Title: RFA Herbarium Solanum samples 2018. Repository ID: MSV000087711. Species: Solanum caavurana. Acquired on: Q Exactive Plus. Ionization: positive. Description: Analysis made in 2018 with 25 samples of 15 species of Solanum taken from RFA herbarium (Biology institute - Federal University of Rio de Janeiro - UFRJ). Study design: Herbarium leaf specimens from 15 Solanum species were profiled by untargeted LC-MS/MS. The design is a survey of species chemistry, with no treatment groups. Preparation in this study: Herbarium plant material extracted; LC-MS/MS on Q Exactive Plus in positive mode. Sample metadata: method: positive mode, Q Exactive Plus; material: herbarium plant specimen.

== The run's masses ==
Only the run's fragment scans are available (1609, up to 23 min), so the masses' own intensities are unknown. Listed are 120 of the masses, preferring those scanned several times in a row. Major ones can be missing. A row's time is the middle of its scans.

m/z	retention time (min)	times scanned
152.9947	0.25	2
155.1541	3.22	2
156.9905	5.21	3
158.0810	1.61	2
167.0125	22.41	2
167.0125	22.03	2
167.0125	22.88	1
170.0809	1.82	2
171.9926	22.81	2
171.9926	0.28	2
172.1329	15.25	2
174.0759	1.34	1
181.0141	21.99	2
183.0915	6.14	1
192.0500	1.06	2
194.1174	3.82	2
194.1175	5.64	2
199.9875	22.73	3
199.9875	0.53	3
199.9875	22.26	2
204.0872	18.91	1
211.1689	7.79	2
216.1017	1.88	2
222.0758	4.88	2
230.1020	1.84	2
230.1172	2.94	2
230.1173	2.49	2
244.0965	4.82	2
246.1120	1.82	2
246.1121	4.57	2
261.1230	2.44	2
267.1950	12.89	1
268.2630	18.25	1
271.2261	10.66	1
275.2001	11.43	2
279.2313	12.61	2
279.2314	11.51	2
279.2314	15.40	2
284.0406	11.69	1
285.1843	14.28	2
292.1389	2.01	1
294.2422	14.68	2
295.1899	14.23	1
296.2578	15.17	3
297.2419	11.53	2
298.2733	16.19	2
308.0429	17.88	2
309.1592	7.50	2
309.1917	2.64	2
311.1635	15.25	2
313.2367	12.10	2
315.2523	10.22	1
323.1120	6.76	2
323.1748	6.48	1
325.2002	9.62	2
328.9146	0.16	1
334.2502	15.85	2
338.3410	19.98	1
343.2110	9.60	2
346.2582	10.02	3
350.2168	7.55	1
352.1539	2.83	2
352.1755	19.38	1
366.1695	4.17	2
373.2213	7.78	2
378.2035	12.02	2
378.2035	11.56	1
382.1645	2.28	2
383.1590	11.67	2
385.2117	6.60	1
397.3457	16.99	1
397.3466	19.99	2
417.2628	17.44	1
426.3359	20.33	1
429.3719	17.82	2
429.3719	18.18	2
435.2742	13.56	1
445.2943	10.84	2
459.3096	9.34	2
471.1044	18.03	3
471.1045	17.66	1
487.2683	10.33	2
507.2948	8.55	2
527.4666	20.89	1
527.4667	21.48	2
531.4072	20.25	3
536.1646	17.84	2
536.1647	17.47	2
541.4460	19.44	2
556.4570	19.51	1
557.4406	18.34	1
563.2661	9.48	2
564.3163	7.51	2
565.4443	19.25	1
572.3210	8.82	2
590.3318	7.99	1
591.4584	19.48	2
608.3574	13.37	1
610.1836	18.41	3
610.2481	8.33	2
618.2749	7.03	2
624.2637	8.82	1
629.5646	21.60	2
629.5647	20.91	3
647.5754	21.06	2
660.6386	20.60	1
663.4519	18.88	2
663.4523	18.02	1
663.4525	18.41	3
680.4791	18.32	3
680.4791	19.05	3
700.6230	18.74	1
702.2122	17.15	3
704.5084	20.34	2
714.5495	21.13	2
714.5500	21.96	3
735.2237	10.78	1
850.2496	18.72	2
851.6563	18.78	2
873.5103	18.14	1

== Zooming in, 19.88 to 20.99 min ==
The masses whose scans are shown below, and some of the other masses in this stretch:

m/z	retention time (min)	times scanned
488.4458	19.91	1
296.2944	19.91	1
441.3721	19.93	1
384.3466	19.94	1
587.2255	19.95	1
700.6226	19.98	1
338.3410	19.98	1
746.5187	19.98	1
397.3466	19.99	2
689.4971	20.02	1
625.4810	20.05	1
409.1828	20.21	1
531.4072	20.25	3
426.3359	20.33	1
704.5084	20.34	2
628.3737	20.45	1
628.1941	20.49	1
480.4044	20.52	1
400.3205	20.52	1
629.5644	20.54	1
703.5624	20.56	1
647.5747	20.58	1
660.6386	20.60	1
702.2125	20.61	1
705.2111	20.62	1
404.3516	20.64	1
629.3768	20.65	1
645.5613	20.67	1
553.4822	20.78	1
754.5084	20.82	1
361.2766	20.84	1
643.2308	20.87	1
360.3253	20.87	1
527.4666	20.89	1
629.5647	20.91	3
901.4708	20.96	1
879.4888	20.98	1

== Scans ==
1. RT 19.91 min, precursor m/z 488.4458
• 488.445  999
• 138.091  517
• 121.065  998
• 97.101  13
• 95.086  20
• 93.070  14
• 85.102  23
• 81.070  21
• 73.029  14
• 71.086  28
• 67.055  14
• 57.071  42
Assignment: Peaks explained: 138.091 C8H12NO+, 121.065 C8H9O+, 57.071 C4H9+. The ion is C32H58NO2+. (p = 1.00)

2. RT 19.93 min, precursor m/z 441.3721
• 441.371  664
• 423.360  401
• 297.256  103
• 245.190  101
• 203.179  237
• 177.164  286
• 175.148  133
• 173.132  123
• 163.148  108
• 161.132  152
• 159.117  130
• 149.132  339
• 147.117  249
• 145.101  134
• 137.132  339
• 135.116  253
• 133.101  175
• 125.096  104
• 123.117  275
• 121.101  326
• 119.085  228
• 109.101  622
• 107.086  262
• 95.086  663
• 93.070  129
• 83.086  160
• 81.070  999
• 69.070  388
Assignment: Fragments: 109.101 C8H13+, 95.086 C7H11+, 81.070 C6H9+. The ion is C30H49O2+. (p = 1.00)

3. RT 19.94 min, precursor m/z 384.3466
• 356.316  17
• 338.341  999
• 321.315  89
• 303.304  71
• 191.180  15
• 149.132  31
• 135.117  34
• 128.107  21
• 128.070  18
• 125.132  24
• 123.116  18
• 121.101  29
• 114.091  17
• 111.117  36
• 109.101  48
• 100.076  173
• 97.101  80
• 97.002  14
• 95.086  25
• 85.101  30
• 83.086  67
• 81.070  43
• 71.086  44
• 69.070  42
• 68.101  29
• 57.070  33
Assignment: Assigned product ions: 338.341 C22H44NO+, 321.315 C22H41O+, 303.304 C22H39+, 100.076 C5H10NO+, 97.101 C7H13+, 83.086 C6H11+. Ion C23H46NO3+, likely [M+H]+ of C23H45NO3; structure open. (p = 0.95)

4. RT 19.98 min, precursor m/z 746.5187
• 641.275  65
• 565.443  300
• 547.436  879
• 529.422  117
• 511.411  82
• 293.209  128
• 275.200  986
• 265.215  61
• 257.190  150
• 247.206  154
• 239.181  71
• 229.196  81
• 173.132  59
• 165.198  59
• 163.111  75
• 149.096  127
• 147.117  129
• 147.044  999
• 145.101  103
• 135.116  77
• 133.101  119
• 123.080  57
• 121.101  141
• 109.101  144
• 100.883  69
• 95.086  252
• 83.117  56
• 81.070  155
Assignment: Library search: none. No formula scored well. Low-mass fragments fit 149.096 C10H13O+, 147.117 C11H15+, 109.101 C8H13+, 95.086 C7H11+, 81.070 C6H9+.

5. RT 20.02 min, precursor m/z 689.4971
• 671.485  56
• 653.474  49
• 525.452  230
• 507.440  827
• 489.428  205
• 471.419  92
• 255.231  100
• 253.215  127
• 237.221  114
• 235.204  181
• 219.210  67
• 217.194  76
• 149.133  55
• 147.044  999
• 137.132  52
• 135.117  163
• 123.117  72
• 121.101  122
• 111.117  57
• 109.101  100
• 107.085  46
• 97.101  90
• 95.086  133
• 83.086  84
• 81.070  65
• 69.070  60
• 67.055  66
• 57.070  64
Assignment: Peaks explained: 525.452 C32H61O5+, 507.440 C32H59O4+, 489.428 C32H57O3+, 235.204 C16H27O+, 147.044 C9H7O2+, 135.117 C10H15+. Ion C41H69O8+, likely [M+H]+ of C41H68O8; structure open. (p = 0.79)

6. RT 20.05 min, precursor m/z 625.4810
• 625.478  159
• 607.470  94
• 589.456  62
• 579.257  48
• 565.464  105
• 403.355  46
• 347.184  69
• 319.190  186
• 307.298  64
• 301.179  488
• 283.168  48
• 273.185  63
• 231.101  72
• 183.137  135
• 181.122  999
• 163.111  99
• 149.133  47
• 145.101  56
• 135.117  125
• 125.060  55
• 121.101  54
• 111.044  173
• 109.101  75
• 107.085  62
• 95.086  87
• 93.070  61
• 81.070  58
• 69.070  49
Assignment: Fragments: 319.190 C19H27O4+, 301.179 C19H25O3+, 183.137 C11H19O2+, 181.122 C11H17O2+, 135.117 C10H15+, 111.044 C6H7O2+. Tentative composition C40H65O5+. (p = 0.78)

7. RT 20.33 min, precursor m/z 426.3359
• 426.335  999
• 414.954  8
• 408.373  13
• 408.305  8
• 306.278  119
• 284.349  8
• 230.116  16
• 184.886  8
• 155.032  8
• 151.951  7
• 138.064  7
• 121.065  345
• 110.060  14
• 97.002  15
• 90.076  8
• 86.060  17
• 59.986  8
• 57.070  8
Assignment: The ion is C28H44NO2+. (p = 0.93)

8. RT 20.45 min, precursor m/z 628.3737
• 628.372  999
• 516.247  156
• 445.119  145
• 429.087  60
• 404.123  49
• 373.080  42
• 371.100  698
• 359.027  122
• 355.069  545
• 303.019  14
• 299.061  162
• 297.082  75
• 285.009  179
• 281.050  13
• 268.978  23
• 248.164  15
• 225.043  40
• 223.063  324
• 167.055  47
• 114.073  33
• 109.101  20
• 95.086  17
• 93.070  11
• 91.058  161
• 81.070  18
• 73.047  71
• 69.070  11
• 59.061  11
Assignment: Likely siloxane background ion. (p = 0.95)

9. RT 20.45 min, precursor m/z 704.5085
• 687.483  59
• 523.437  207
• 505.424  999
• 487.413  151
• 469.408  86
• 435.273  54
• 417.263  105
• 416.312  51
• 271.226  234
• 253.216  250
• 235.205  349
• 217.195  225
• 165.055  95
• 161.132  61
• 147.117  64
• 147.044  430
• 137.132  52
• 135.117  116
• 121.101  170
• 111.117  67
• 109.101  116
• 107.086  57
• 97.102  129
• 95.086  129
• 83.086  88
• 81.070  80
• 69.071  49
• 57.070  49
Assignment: Fragment formulas: 505.424 C32H57O4+, 271.226 C16H31O3+, 253.216 C16H29O2+, 235.205 C16H27O+, 217.195 C16H25+, 147.044 C9H7O2+. The ion is C41H70NO8+. (p = 0.96)

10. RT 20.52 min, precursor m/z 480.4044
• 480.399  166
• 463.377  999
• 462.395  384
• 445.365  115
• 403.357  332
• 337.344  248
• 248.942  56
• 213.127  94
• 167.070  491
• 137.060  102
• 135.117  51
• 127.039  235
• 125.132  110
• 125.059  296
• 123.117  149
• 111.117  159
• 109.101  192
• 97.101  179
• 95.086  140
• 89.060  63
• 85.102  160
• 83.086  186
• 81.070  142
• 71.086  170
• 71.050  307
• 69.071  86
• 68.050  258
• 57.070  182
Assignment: Fragments: 463.377 C29H51O4+, 167.070 C9H11O3+. The ion is C29H54NO4+. (p = 0.96)

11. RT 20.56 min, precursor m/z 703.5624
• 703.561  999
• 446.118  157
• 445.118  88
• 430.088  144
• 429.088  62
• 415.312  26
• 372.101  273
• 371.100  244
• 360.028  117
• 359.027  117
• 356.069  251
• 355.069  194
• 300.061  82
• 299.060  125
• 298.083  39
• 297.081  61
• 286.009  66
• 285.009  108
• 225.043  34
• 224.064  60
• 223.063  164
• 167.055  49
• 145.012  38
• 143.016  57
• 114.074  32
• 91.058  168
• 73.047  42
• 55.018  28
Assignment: Tentative composition C42H80KO5+. Another ion of the same compound would help confirm this.

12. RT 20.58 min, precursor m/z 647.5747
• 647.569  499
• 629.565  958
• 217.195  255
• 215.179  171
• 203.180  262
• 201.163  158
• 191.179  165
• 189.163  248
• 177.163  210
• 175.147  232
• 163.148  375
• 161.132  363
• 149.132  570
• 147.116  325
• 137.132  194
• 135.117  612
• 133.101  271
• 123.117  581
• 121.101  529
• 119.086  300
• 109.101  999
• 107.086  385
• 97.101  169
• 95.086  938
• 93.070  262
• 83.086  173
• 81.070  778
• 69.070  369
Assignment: Tentative composition C45H75O2+. Another ion of the same compound would help confirm this. (p = 0.53)

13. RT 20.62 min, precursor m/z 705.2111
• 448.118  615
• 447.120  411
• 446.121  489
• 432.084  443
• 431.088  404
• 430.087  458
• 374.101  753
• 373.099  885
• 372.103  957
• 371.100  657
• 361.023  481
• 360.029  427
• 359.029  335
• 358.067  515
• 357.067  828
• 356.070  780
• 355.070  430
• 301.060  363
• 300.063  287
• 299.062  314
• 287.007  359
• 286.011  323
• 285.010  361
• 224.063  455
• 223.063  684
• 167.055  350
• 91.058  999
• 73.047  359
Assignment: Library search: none. No formula scored well.

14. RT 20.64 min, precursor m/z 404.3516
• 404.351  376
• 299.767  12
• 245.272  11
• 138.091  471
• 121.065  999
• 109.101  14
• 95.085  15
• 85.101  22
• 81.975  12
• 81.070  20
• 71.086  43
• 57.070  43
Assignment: Fragments: 138.091 C8H12NO+, 121.065 C8H9O+, 71.086 C5H11+, 57.070 C4H9+. Ion C26H46NO2+, likely [M+H]+ of C26H45NO2; structure open. (p = 0.99)

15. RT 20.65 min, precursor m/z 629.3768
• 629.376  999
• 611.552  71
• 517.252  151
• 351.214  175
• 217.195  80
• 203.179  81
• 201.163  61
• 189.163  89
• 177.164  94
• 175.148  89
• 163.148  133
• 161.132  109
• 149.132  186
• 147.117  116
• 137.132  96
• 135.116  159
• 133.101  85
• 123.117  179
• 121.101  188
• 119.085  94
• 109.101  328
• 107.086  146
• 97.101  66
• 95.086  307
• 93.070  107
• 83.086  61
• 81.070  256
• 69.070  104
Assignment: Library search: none. Candidate ion formulas, none certain: C47H49O+ 0.15. Low-mass fragments fit 149.132 C11H17+, 121.101 C9H13+, 109.101 C8H13+, 95.086 C7H11+, 81.070 C6H9+.

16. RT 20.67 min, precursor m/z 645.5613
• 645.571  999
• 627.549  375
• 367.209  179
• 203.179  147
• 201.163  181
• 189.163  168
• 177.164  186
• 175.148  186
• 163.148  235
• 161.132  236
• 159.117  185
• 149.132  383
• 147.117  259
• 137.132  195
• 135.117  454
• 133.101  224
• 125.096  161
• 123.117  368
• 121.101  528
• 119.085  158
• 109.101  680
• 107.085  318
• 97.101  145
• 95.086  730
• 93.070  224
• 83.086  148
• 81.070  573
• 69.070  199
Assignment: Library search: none. No formula scored well. Low-mass fragments fit 135.117 C10H15+, 121.101 C9H13+, 109.101 C8H13+, 95.086 C7H11+, 81.070 C6H9+.

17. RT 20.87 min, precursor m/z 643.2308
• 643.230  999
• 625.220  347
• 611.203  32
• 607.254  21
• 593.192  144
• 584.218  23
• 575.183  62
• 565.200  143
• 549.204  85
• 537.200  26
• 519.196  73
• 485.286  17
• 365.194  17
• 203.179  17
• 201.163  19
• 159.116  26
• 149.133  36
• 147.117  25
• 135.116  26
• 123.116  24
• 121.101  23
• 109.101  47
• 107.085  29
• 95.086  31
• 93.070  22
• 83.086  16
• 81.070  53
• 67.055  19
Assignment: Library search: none. No formula scored well. Precursor loses H2O to 625.220. Low-mass fragments fit 149.133 C11H17+, 109.101 C8H13+, 107.085 C8H11+, 95.086 C7H11+, 81.070 C6H9+.

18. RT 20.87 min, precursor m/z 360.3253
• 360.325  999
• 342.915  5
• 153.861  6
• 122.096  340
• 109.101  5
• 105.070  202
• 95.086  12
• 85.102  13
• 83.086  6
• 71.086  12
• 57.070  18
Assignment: Ion C24H42NO+, likely [M+H]+ of C24H41NO; structure open. (p = 0.99) Likely class: Fatty Acyls.

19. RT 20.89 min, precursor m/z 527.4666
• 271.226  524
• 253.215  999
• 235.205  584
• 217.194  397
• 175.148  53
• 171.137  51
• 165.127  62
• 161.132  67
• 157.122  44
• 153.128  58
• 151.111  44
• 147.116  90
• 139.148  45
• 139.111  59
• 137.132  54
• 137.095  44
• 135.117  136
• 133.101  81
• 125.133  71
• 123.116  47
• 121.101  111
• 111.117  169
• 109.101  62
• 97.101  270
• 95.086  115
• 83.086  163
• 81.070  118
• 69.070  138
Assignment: Peaks explained: 271.226 C16H31O3+, 253.215 C16H29O2+, 235.205 C16H27O+, 217.194 C16H25+, 111.117 C8H15+, 97.101 C7H13+. Ion C32H63O5+, likely [M+H]+ of C32H62O5; structure open. (p = 0.78)

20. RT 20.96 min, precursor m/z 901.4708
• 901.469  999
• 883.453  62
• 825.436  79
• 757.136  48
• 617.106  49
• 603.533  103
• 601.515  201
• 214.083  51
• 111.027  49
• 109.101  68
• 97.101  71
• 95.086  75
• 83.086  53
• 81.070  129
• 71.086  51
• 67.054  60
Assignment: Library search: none. No formula scored well. Low-mass fragments fit 109.101 C8H13+, 97.101 C7H13+, 95.086 C7H11+, 81.070 C6H9+, 67.054 C5H7+.

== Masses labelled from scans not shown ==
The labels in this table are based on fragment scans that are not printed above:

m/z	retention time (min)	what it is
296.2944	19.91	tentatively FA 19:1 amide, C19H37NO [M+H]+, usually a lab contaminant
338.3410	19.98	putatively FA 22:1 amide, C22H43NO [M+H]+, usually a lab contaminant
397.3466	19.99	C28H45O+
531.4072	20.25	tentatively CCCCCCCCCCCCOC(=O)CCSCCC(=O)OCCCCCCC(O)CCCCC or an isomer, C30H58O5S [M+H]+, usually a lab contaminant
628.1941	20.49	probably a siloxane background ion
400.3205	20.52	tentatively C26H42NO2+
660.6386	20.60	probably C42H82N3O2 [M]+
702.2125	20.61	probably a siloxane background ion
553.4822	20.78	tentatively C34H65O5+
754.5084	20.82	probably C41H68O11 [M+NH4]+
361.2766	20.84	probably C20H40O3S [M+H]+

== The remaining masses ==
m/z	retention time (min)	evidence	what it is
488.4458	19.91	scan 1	C32H58NO2+
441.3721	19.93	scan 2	C30H49O2+
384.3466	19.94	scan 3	probably C23H45NO3 [M+H]+
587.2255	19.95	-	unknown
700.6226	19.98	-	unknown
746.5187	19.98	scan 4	unknown
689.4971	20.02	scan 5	probably C41H68O8 [M+H]+
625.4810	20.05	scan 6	tentatively C40H65O5+
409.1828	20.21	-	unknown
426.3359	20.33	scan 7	C28H44NO2+
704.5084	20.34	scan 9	C41H70NO8+
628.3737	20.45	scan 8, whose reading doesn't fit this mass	unknown
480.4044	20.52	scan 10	C29H54NO4+
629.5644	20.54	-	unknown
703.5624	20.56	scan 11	tentatively C42H80KO5+
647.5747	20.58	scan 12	tentatively C45H75O2+
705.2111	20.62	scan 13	unknown
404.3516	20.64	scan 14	probably C26H45NO2 [M+H]+
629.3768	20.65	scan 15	unknown
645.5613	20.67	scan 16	unknown
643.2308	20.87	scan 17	unknown
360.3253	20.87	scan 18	probably C24H41NO [M+H]+
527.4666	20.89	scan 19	probably C32H62O5 [M+H]+
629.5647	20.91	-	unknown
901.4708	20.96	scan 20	unknown
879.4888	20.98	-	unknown